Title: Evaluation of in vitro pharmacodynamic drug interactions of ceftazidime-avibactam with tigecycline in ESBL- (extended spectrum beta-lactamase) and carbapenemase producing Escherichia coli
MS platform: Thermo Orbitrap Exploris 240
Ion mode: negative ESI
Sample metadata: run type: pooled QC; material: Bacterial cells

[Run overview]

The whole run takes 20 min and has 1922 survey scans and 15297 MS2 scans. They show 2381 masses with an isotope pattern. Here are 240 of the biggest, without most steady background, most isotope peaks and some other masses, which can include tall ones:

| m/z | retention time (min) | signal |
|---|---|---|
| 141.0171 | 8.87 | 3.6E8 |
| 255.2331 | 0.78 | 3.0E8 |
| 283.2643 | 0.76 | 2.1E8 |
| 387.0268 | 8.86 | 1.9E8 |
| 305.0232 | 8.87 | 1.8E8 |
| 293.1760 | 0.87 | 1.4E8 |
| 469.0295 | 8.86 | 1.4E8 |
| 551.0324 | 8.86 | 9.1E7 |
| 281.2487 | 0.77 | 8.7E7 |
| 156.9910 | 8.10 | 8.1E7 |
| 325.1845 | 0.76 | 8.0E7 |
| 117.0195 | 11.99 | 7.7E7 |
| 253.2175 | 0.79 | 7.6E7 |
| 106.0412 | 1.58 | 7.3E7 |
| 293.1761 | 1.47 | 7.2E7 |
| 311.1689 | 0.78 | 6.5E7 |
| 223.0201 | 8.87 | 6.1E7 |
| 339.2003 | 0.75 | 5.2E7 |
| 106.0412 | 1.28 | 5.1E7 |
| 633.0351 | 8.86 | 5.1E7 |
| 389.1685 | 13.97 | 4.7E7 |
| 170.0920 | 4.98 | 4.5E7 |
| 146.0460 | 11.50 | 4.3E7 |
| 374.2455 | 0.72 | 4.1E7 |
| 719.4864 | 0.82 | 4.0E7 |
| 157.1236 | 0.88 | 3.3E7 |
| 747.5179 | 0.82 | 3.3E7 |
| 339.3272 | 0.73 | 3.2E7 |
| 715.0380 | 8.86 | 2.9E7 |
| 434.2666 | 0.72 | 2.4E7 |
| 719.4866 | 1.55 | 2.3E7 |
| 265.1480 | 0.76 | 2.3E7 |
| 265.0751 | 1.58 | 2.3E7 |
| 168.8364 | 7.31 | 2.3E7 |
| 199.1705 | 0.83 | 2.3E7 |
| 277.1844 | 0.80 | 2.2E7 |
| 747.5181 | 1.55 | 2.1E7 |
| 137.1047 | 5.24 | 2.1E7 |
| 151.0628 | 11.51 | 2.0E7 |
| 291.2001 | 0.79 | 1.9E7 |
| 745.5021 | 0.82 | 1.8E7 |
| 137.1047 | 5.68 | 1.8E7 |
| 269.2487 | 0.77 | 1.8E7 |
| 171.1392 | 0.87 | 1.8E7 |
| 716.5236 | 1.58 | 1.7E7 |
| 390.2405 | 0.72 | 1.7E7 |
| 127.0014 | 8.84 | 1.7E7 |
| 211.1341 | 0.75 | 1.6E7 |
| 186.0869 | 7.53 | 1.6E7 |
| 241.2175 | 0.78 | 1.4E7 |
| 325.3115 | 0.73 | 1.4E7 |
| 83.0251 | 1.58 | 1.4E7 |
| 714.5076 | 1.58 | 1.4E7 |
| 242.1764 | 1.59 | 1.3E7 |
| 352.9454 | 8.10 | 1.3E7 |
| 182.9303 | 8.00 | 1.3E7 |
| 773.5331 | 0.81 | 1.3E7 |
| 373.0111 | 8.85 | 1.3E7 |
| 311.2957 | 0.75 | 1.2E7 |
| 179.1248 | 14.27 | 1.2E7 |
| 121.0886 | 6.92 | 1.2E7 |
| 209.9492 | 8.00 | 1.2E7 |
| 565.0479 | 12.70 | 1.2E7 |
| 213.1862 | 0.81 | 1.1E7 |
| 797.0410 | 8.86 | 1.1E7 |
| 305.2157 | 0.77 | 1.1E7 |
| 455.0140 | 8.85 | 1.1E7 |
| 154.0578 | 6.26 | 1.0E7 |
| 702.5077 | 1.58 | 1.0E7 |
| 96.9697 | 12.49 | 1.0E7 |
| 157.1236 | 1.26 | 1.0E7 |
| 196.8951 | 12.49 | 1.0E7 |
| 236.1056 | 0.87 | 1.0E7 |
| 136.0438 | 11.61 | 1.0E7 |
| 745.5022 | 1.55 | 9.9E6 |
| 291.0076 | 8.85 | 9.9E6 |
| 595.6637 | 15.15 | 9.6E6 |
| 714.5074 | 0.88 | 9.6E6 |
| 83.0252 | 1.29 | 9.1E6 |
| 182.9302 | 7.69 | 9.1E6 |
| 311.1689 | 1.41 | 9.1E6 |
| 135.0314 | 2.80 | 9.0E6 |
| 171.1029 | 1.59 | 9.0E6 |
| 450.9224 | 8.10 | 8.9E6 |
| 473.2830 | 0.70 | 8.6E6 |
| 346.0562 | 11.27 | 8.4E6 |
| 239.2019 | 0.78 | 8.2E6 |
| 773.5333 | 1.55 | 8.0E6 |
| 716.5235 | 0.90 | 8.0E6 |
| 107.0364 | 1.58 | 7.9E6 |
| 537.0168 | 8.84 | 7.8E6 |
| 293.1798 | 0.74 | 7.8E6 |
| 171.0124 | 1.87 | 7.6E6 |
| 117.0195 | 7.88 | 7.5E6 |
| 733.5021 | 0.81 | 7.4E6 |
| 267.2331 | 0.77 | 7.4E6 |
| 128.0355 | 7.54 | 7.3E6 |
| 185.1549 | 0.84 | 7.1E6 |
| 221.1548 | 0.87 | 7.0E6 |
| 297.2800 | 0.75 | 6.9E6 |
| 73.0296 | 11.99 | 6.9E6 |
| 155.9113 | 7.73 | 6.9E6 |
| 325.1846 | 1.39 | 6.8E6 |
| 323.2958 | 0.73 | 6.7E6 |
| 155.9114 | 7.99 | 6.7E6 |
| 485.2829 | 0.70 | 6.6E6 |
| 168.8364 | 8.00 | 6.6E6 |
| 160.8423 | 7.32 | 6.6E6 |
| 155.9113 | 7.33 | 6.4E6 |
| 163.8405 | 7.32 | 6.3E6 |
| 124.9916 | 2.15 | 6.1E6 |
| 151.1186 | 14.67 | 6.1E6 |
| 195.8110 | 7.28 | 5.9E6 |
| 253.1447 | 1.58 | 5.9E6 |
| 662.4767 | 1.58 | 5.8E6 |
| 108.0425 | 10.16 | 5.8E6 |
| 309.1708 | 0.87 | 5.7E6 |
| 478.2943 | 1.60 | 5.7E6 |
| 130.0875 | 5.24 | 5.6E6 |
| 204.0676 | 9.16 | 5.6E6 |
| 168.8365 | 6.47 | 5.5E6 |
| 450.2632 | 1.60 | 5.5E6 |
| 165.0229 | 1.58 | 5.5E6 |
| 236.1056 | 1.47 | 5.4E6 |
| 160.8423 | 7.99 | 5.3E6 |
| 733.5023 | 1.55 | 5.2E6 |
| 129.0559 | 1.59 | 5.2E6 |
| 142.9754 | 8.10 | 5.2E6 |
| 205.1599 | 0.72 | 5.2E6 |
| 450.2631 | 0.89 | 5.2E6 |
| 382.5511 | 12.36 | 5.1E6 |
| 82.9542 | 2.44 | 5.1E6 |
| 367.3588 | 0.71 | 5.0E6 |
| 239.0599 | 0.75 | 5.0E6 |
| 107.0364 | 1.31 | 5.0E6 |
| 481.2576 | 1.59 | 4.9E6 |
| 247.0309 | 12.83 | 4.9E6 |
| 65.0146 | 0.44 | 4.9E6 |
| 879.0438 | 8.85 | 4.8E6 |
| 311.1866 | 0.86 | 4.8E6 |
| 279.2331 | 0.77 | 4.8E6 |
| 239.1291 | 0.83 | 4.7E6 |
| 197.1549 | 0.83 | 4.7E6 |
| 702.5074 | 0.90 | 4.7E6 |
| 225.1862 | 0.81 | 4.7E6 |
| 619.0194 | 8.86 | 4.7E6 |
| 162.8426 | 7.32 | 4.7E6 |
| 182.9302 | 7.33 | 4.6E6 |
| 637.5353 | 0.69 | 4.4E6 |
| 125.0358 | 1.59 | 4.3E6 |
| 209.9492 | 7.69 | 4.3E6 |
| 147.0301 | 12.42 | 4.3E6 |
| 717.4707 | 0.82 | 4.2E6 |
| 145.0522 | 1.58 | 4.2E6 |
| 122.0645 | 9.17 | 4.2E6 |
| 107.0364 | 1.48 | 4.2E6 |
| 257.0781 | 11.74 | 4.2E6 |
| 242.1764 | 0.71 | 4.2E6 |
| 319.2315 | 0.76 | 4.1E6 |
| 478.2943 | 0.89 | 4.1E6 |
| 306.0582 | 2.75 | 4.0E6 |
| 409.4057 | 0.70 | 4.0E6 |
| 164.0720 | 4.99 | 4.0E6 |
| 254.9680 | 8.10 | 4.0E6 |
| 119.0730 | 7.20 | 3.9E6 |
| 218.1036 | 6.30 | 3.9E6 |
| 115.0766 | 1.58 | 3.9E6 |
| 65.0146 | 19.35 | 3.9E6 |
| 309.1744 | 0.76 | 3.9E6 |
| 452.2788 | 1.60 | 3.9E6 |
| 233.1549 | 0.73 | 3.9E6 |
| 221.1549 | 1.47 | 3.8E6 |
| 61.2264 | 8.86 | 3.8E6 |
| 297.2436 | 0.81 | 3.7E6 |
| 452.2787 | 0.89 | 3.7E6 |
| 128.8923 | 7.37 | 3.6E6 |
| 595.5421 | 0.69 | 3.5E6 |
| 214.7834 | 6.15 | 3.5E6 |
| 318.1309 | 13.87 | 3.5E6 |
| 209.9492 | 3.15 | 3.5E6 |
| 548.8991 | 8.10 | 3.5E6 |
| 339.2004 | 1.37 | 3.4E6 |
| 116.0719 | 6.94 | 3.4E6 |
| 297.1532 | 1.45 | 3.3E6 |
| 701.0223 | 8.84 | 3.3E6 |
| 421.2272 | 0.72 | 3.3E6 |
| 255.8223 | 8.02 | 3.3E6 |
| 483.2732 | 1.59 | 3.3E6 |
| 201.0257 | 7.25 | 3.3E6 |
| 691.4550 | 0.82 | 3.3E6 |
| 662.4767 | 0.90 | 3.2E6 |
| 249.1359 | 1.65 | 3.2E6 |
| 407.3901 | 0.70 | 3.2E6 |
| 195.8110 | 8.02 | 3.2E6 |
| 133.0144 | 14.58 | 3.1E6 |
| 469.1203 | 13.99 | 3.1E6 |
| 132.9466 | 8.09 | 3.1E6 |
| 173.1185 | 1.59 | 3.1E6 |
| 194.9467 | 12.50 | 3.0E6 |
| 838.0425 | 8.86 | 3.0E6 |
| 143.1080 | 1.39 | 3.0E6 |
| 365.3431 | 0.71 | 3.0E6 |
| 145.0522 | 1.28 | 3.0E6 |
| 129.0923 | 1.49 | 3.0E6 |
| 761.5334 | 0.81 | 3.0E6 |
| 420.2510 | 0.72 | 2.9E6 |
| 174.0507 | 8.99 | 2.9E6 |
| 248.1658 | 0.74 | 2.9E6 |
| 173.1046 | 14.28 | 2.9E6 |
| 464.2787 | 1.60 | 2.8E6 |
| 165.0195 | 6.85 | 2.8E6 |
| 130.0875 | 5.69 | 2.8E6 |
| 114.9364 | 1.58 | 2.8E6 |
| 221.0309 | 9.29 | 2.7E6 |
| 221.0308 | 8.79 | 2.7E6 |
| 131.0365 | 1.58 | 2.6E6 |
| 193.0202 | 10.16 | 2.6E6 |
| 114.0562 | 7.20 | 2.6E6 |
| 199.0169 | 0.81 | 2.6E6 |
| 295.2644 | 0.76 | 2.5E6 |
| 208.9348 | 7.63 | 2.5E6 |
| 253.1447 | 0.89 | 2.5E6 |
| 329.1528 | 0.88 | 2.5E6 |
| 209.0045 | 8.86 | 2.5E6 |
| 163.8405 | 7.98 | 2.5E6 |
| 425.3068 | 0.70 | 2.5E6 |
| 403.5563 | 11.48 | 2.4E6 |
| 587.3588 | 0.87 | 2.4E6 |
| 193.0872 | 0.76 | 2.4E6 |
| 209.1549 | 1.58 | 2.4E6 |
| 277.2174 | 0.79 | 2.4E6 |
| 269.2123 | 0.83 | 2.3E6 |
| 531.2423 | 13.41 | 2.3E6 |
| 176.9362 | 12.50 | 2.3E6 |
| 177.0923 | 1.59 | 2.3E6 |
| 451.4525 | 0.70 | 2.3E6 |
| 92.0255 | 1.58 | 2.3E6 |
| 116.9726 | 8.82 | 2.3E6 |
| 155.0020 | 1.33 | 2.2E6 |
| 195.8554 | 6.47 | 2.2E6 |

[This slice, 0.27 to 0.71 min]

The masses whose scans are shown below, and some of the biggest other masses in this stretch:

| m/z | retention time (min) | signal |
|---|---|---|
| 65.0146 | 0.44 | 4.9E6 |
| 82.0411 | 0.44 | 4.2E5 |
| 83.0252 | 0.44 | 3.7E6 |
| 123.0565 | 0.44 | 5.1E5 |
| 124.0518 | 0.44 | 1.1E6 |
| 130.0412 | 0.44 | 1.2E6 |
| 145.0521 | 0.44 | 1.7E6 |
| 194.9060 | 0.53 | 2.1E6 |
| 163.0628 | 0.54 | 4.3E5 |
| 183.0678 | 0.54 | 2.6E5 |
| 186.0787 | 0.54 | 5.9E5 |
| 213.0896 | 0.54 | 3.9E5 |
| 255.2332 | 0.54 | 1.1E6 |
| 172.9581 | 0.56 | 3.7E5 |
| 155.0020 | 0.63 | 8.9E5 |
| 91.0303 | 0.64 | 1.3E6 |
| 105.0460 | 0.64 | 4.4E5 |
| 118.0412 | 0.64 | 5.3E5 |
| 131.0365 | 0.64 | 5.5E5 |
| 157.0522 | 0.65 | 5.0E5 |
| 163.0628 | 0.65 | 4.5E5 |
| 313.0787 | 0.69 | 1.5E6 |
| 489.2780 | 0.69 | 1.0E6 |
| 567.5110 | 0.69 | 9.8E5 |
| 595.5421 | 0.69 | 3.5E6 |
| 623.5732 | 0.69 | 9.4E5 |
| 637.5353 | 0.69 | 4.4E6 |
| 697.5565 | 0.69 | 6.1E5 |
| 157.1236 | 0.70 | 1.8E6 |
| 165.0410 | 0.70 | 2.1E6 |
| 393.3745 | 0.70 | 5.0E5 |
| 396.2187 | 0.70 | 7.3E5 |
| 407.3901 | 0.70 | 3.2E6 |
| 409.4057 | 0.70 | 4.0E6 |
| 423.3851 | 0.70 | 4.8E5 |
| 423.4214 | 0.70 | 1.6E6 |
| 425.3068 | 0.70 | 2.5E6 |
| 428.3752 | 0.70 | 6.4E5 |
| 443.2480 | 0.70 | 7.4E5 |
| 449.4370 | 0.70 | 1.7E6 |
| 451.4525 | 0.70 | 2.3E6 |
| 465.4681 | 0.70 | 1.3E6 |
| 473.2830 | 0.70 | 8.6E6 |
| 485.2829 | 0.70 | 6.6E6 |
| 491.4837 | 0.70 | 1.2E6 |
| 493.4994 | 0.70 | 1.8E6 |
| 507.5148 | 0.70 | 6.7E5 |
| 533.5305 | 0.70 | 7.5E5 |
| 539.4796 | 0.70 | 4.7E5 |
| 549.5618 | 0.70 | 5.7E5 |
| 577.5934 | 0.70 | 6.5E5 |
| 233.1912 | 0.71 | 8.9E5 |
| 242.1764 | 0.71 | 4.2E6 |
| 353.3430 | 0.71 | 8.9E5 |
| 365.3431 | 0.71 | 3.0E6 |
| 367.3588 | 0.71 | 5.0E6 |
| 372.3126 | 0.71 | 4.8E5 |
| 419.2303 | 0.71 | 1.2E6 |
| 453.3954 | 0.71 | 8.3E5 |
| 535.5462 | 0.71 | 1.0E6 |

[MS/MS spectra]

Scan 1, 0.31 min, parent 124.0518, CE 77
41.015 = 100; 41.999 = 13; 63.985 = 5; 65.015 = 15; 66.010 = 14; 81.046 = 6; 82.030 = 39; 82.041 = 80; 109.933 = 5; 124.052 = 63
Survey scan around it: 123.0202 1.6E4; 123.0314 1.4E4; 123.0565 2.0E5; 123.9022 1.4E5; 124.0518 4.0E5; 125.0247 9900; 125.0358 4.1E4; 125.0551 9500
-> Ion formula C5H6N3O-; adduct and structure open. Estimated probability 1.00.
Annotated peaks: 41.999: CNO- (C4H6N2 lost); 65.015: C3HN2- (C2H5NO lost); 81.046: C4H5N2- (HNCO lost); 82.030: C4H4NO- (CH2N2 lost); 82.041: C3H4N3- (C2H2O lost); 124.052: precursor

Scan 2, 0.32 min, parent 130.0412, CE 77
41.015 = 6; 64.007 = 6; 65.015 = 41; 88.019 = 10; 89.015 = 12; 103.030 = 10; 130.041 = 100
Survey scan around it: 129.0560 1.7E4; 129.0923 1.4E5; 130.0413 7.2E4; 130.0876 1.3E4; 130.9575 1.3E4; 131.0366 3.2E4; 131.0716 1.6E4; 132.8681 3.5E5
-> Ion formula C7H4N3-; adduct and structure open. Estimated probability 1.00.
Annotated peaks: 64.007: C3N2-•; 65.015: C3HN2- (C4H3N lost); 130.041: precursor

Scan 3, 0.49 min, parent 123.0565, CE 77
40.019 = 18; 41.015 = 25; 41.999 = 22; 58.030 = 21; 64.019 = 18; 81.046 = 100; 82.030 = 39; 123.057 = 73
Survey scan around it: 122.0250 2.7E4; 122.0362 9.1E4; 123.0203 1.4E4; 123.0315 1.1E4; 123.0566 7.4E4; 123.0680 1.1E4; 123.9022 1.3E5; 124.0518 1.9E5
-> C6H7N2O-; most likely C6H8N2O as [M-H]-. No structure assigned. Estimated probability 0.99.
Possible structures for C6H8N2O [M-H]- (probability): 2-methyl-4-methylidene-1H-pyrimidin-6-one, C=C1CC(=O)NC(C)=N1: 17%; N-[(E)-1-cyanoprop-1-en-2-yl]acetamide, CC(=O)NC(C)=CC#N: 17%; N-(2H-pyrrol-5-yl)acetamide, CC(=O)NC1=NCC=C1: 17%; something else: 49%
Annotated peaks: 40.019: C2H2N- (C4H5NO lost); 41.999: CNO- (C5H7N lost); 58.030: C2H4NO- (C4H3N lost); 64.019: C4H2N- (C2H5NO lost); 81.046: C4H5N2- (C2H2O lost); 82.030: C4H4NO- (C2H3N lost); 123.057: precursor

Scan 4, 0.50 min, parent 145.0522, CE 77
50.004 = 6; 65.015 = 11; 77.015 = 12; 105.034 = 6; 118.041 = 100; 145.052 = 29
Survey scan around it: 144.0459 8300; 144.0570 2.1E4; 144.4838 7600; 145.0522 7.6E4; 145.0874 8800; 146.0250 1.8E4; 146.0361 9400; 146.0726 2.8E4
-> C7H5N4-; most likely C7H6N4 as [M-H]-. No structure assigned. Estimated probability 0.99.
Annotated peaks: 50.004: C3N- (C4H5N3 lost); 65.015: C3HN2- (C4H4N2 lost); 77.015: C4HN2- (C3H4N2 lost); 118.041: C6H4N3- (HCN lost); 145.052: precursor

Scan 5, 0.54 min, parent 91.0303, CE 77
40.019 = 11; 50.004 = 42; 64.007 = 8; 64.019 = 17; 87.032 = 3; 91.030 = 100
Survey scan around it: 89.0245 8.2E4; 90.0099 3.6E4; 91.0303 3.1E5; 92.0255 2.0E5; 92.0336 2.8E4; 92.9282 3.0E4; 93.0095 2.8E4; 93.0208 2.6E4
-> Ion formula C5H3N2-; adduct and structure open. Estimated probability 1.00.
Annotated peaks: 50.004: C3N- (C2H3N lost); 64.007: C3N2-•; 64.019: C4H2N- (HCN lost); 91.030: precursor

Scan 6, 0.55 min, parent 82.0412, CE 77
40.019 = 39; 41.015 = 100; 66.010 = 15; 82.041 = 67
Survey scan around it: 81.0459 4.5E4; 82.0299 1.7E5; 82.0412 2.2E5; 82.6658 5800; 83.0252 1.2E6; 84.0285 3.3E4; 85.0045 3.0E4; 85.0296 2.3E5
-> Ion formula C3H4N3-; adduct and structure open. Estimated probability 1.00.
Annotated peaks: 40.019: C2H2N- (CH2N2 lost); 82.041: precursor

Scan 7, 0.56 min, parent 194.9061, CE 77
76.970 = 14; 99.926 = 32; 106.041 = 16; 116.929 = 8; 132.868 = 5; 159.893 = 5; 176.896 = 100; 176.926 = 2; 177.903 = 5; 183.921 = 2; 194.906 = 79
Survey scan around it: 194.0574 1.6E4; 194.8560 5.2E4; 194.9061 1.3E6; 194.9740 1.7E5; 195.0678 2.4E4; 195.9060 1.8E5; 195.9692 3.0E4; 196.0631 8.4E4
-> Likely inorganic or metal-containing ion. Estimated probability 0.80.

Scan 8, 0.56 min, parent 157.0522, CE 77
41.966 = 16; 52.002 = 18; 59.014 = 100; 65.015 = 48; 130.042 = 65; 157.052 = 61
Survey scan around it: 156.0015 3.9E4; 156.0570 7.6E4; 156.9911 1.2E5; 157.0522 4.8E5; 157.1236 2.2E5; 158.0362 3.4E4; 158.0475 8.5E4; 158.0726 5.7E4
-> Ion formula C8H5N4-; adduct and structure open. A better scan would help confirm this.

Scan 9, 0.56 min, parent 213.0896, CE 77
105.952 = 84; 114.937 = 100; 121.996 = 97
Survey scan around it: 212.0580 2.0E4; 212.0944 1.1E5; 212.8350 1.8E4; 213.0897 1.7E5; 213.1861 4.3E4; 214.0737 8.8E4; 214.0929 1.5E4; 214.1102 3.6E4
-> Ion formula C10H9N6-; adduct and structure open. A better scan would help confirm this. Much of the strong signal is not assigned to this ion.

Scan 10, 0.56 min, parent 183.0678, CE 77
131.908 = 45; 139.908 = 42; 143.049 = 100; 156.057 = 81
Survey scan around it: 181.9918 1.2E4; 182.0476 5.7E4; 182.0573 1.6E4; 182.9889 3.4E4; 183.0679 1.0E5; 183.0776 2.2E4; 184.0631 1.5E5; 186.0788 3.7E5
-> C10H7N4-; most likely C10H8N4 as [M-H]-. No structure assigned. Estimated probability 0.92.
Possible structures for C10H8N4 [M-H]- (probability): Glu-P-2, Nc1ccc2nc3ccccn3c2n1: 13%; 2-pyridazin-3-yl-2-(1H-pyrrol-2-yl)acetonitrile, N#CC(c1cccnn1)c1ccc[nH]1: 4%; something else: 83%
Annotated peaks: 143.049: C8H5N3-•; 156.057: C9H6N3- (HCN lost)

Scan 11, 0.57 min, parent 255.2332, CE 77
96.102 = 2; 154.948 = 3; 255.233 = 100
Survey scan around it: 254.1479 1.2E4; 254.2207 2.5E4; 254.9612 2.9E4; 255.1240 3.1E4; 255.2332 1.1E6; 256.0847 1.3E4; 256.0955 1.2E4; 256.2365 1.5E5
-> Ion formula C16H31O2-; adduct and structure open. A better scan would help confirm this.

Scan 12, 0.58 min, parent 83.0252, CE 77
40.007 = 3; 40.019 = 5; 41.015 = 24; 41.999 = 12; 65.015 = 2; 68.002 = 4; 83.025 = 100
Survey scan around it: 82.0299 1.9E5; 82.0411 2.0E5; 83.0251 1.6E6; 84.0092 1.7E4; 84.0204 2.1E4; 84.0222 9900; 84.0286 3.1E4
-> C3H3N2O-; most likely C3H4N2O as [M-H]-. No structure assigned. Estimated probability 0.98.
Possible structures for C3H4N2O [M-H]- (probability): N-cyanoacetamide, CC(=O)NC#N: 25%; something else: 75%
Annotated peaks: 40.019: C2H2N- (HNCO lost); 41.999: CNO- (C2H3N lost); 65.015: C3HN2- (H2O lost); 68.002: C2N2O-•; 83.025: precursor

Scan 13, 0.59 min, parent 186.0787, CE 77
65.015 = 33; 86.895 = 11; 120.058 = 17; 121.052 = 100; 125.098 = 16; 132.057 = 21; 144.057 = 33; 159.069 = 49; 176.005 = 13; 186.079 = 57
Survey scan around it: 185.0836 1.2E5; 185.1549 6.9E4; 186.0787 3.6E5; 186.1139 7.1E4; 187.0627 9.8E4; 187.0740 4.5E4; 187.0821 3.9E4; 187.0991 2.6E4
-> C9H8N5-; most likely C9H9N5 as [M-H]-. No structure assigned. Estimated probability 0.95.
Annotated peaks: 65.015: C3HN2-; 120.058: C6H6N3- (C3H2N2 lost); 121.052: C5H5N4- (C4H3N lost); 132.057: C7H6N3- (C2H2N2 lost); 144.057: C8H6N3- (CH2N2 lost); 159.069: C8H7N4- (HCN lost); 186.079: precursor

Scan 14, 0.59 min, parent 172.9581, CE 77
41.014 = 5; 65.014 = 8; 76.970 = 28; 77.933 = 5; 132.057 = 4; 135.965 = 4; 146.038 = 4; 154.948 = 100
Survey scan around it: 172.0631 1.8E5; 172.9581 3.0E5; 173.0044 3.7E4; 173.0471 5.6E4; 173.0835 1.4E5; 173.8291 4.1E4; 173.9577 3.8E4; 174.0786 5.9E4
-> Best ion formula, uncertain: C2H5O5S2-. A better scan would help confirm this. Estimated probability 0.70.
Annotated peaks: 76.970: CHO2S- (CH4O3S lost); 154.948: C2H3O4S2- (H2O lost)

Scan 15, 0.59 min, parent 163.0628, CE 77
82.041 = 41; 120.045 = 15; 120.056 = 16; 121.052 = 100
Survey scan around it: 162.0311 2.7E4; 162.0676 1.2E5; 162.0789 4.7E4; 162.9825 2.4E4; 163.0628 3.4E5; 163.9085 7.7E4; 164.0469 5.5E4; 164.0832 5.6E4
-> C7H7N4O-; most likely C7H8N4O as [M-H]-. No structure assigned. Estimated probability 0.86.
Annotated peaks: 82.041: C3H4N3- (C4H3NO lost); 120.056: C6H6N3- (HNCO lost); 121.052: C5H5N4- (C2H2O lost)

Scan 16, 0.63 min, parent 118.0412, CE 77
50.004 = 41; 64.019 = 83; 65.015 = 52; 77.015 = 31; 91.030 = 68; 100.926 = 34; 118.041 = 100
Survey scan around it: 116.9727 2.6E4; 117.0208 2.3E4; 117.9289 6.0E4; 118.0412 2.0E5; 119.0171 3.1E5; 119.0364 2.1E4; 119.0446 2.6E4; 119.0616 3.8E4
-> Ion formula C6H4N3-; adduct and structure open. Estimated probability 1.00.
Annotated peaks: 50.004: C3N- (C3H4N2 lost); 64.019: C4H2N- (C2H2N2 lost); 65.015: C3HN2- (C3H3N lost); 77.015: C4HN2- (C2H3N lost); 91.030: C5H3N2- (HCN lost); 118.041: precursor

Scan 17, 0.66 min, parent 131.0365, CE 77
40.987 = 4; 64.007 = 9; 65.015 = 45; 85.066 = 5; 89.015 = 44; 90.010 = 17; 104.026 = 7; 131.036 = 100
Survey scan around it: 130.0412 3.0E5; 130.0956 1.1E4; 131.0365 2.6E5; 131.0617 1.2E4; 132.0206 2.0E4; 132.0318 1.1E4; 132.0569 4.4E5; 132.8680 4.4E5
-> Ion formula C6H3N4-; adduct and structure open. Estimated probability 1.00. Likely class: Organonitrogen compounds.
Annotated peaks: 64.007: C3N2-•; 65.015: C3HN2- (C3H2N2 lost); 90.010: C4N3- (C2H3N lost); 131.036: precursor

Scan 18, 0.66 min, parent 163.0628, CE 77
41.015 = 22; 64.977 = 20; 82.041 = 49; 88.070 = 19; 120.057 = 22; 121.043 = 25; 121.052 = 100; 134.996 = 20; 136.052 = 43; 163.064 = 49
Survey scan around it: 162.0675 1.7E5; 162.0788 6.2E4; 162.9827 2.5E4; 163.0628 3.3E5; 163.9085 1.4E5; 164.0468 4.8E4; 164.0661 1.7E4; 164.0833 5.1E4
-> C7H7N4O-; most likely C7H8N4O as [M-H]-. No structure assigned. Estimated probability 0.96.
Possible structures for C7H8N4O [M-H]- (probability): 2,5-dimethyl-1H-[1,2,4]triazolo[1,5-a]pyrimidin-7-one, Cc1cc(=O)n2[nH]c(C)nc2n1: 10%; 2-amino-5-methyl-6H-pyrazolo[1,5-a]pyrimidin-7-one, CC1=Nc2cc(N)nn2C(=O)C1: 4%; something else: 86%
Annotated peaks: 82.041: C3H4N3- (C4H3NO lost); 120.057: C6H6N3- (HNCO lost); 121.052: C5H5N4- (C2H2O lost); 136.052: C6H6N3O- (HCN lost); 163.064: precursor

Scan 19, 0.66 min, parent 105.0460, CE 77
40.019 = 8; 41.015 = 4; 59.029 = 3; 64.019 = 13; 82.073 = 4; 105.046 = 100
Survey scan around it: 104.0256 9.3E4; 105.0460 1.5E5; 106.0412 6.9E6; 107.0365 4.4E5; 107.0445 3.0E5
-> Ion formula C6H5N2-; adduct and structure open. Estimated probability 0.98.
Annotated peaks: 40.019: C2H2N- (C4H3N lost); 64.019: C4H2N- (C2H3N lost); 105.046: precursor

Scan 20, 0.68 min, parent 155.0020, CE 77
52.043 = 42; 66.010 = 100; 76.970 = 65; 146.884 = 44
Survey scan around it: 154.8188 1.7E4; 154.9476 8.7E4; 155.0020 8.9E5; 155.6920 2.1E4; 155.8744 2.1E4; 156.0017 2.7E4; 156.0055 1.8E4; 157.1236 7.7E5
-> Ion formula C3H7O5S-; adduct and structure open. A better scan would help confirm this.

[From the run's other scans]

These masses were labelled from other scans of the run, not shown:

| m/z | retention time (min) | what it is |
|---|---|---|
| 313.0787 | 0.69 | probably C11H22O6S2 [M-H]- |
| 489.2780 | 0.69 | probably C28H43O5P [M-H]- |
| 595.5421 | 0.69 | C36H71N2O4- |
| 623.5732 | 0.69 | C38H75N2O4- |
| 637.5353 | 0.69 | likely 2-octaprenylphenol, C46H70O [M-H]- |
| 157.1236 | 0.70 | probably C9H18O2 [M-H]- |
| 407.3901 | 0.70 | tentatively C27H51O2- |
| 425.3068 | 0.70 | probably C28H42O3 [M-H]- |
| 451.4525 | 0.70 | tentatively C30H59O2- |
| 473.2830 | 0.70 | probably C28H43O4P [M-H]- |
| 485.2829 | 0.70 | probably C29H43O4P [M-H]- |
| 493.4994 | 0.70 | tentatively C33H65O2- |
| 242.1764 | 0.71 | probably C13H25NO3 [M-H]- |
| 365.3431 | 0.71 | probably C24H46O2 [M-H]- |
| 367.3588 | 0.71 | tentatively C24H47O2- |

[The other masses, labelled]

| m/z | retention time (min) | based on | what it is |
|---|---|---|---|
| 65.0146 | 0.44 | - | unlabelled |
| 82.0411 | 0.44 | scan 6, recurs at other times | C3H4N3- (perhaps background, or a peak's tail) |
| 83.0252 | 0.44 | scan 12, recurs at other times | probably C3H4N2O [M-H]- (perhaps background, or a peak's tail) |
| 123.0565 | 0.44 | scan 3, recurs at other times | probably C6H8N2O [M-H]- (perhaps background, or a peak's tail) |
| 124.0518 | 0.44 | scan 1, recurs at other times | C5H6N3O- (perhaps background, or a peak's tail) |
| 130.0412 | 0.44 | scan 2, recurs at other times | C7H4N3- (perhaps background, or a peak's tail) |
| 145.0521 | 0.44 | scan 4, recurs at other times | probably C7H6N4 [M-H]- (perhaps background, or a peak's tail) |
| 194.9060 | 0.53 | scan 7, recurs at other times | probably an inorganic or metal-containing ion (perhaps background, or a peak's tail) |
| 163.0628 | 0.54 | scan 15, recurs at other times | probably C7H8N4O [M-H]- (perhaps background, or a peak's tail) |
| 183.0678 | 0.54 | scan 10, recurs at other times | probably C10H8N4 [M-H]- (perhaps background, or a peak's tail) |
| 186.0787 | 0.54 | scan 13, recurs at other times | probably C9H9N5 [M-H]- (perhaps background, or a peak's tail) |
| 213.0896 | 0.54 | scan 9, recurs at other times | probably C10H9N6- (the spectrum may be mixed) (perhaps background, or a peak's tail) |
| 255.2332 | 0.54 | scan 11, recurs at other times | probably C16H31O2- (perhaps background, or a peak's tail) |
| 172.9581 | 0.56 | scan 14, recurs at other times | tentatively C2H5O5S2- (perhaps background, or a peak's tail) |
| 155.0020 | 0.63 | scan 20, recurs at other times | probably C3H7O5S- (perhaps background, or a peak's tail) |
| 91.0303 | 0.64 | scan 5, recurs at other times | C5H3N2- (perhaps background, or a peak's tail) |
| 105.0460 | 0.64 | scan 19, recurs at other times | C6H5N2- (perhaps background, or a peak's tail) |
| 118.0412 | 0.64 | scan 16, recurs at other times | C6H4N3- (perhaps background, or a peak's tail) |
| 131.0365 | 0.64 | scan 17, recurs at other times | C6H3N4- (perhaps background, or a peak's tail) |
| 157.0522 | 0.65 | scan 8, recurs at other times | probably C8H5N4- (perhaps background, or a peak's tail) |
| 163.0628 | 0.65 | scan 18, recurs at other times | probably C7H8N4O [M-H]- (perhaps background, or a peak's tail) |
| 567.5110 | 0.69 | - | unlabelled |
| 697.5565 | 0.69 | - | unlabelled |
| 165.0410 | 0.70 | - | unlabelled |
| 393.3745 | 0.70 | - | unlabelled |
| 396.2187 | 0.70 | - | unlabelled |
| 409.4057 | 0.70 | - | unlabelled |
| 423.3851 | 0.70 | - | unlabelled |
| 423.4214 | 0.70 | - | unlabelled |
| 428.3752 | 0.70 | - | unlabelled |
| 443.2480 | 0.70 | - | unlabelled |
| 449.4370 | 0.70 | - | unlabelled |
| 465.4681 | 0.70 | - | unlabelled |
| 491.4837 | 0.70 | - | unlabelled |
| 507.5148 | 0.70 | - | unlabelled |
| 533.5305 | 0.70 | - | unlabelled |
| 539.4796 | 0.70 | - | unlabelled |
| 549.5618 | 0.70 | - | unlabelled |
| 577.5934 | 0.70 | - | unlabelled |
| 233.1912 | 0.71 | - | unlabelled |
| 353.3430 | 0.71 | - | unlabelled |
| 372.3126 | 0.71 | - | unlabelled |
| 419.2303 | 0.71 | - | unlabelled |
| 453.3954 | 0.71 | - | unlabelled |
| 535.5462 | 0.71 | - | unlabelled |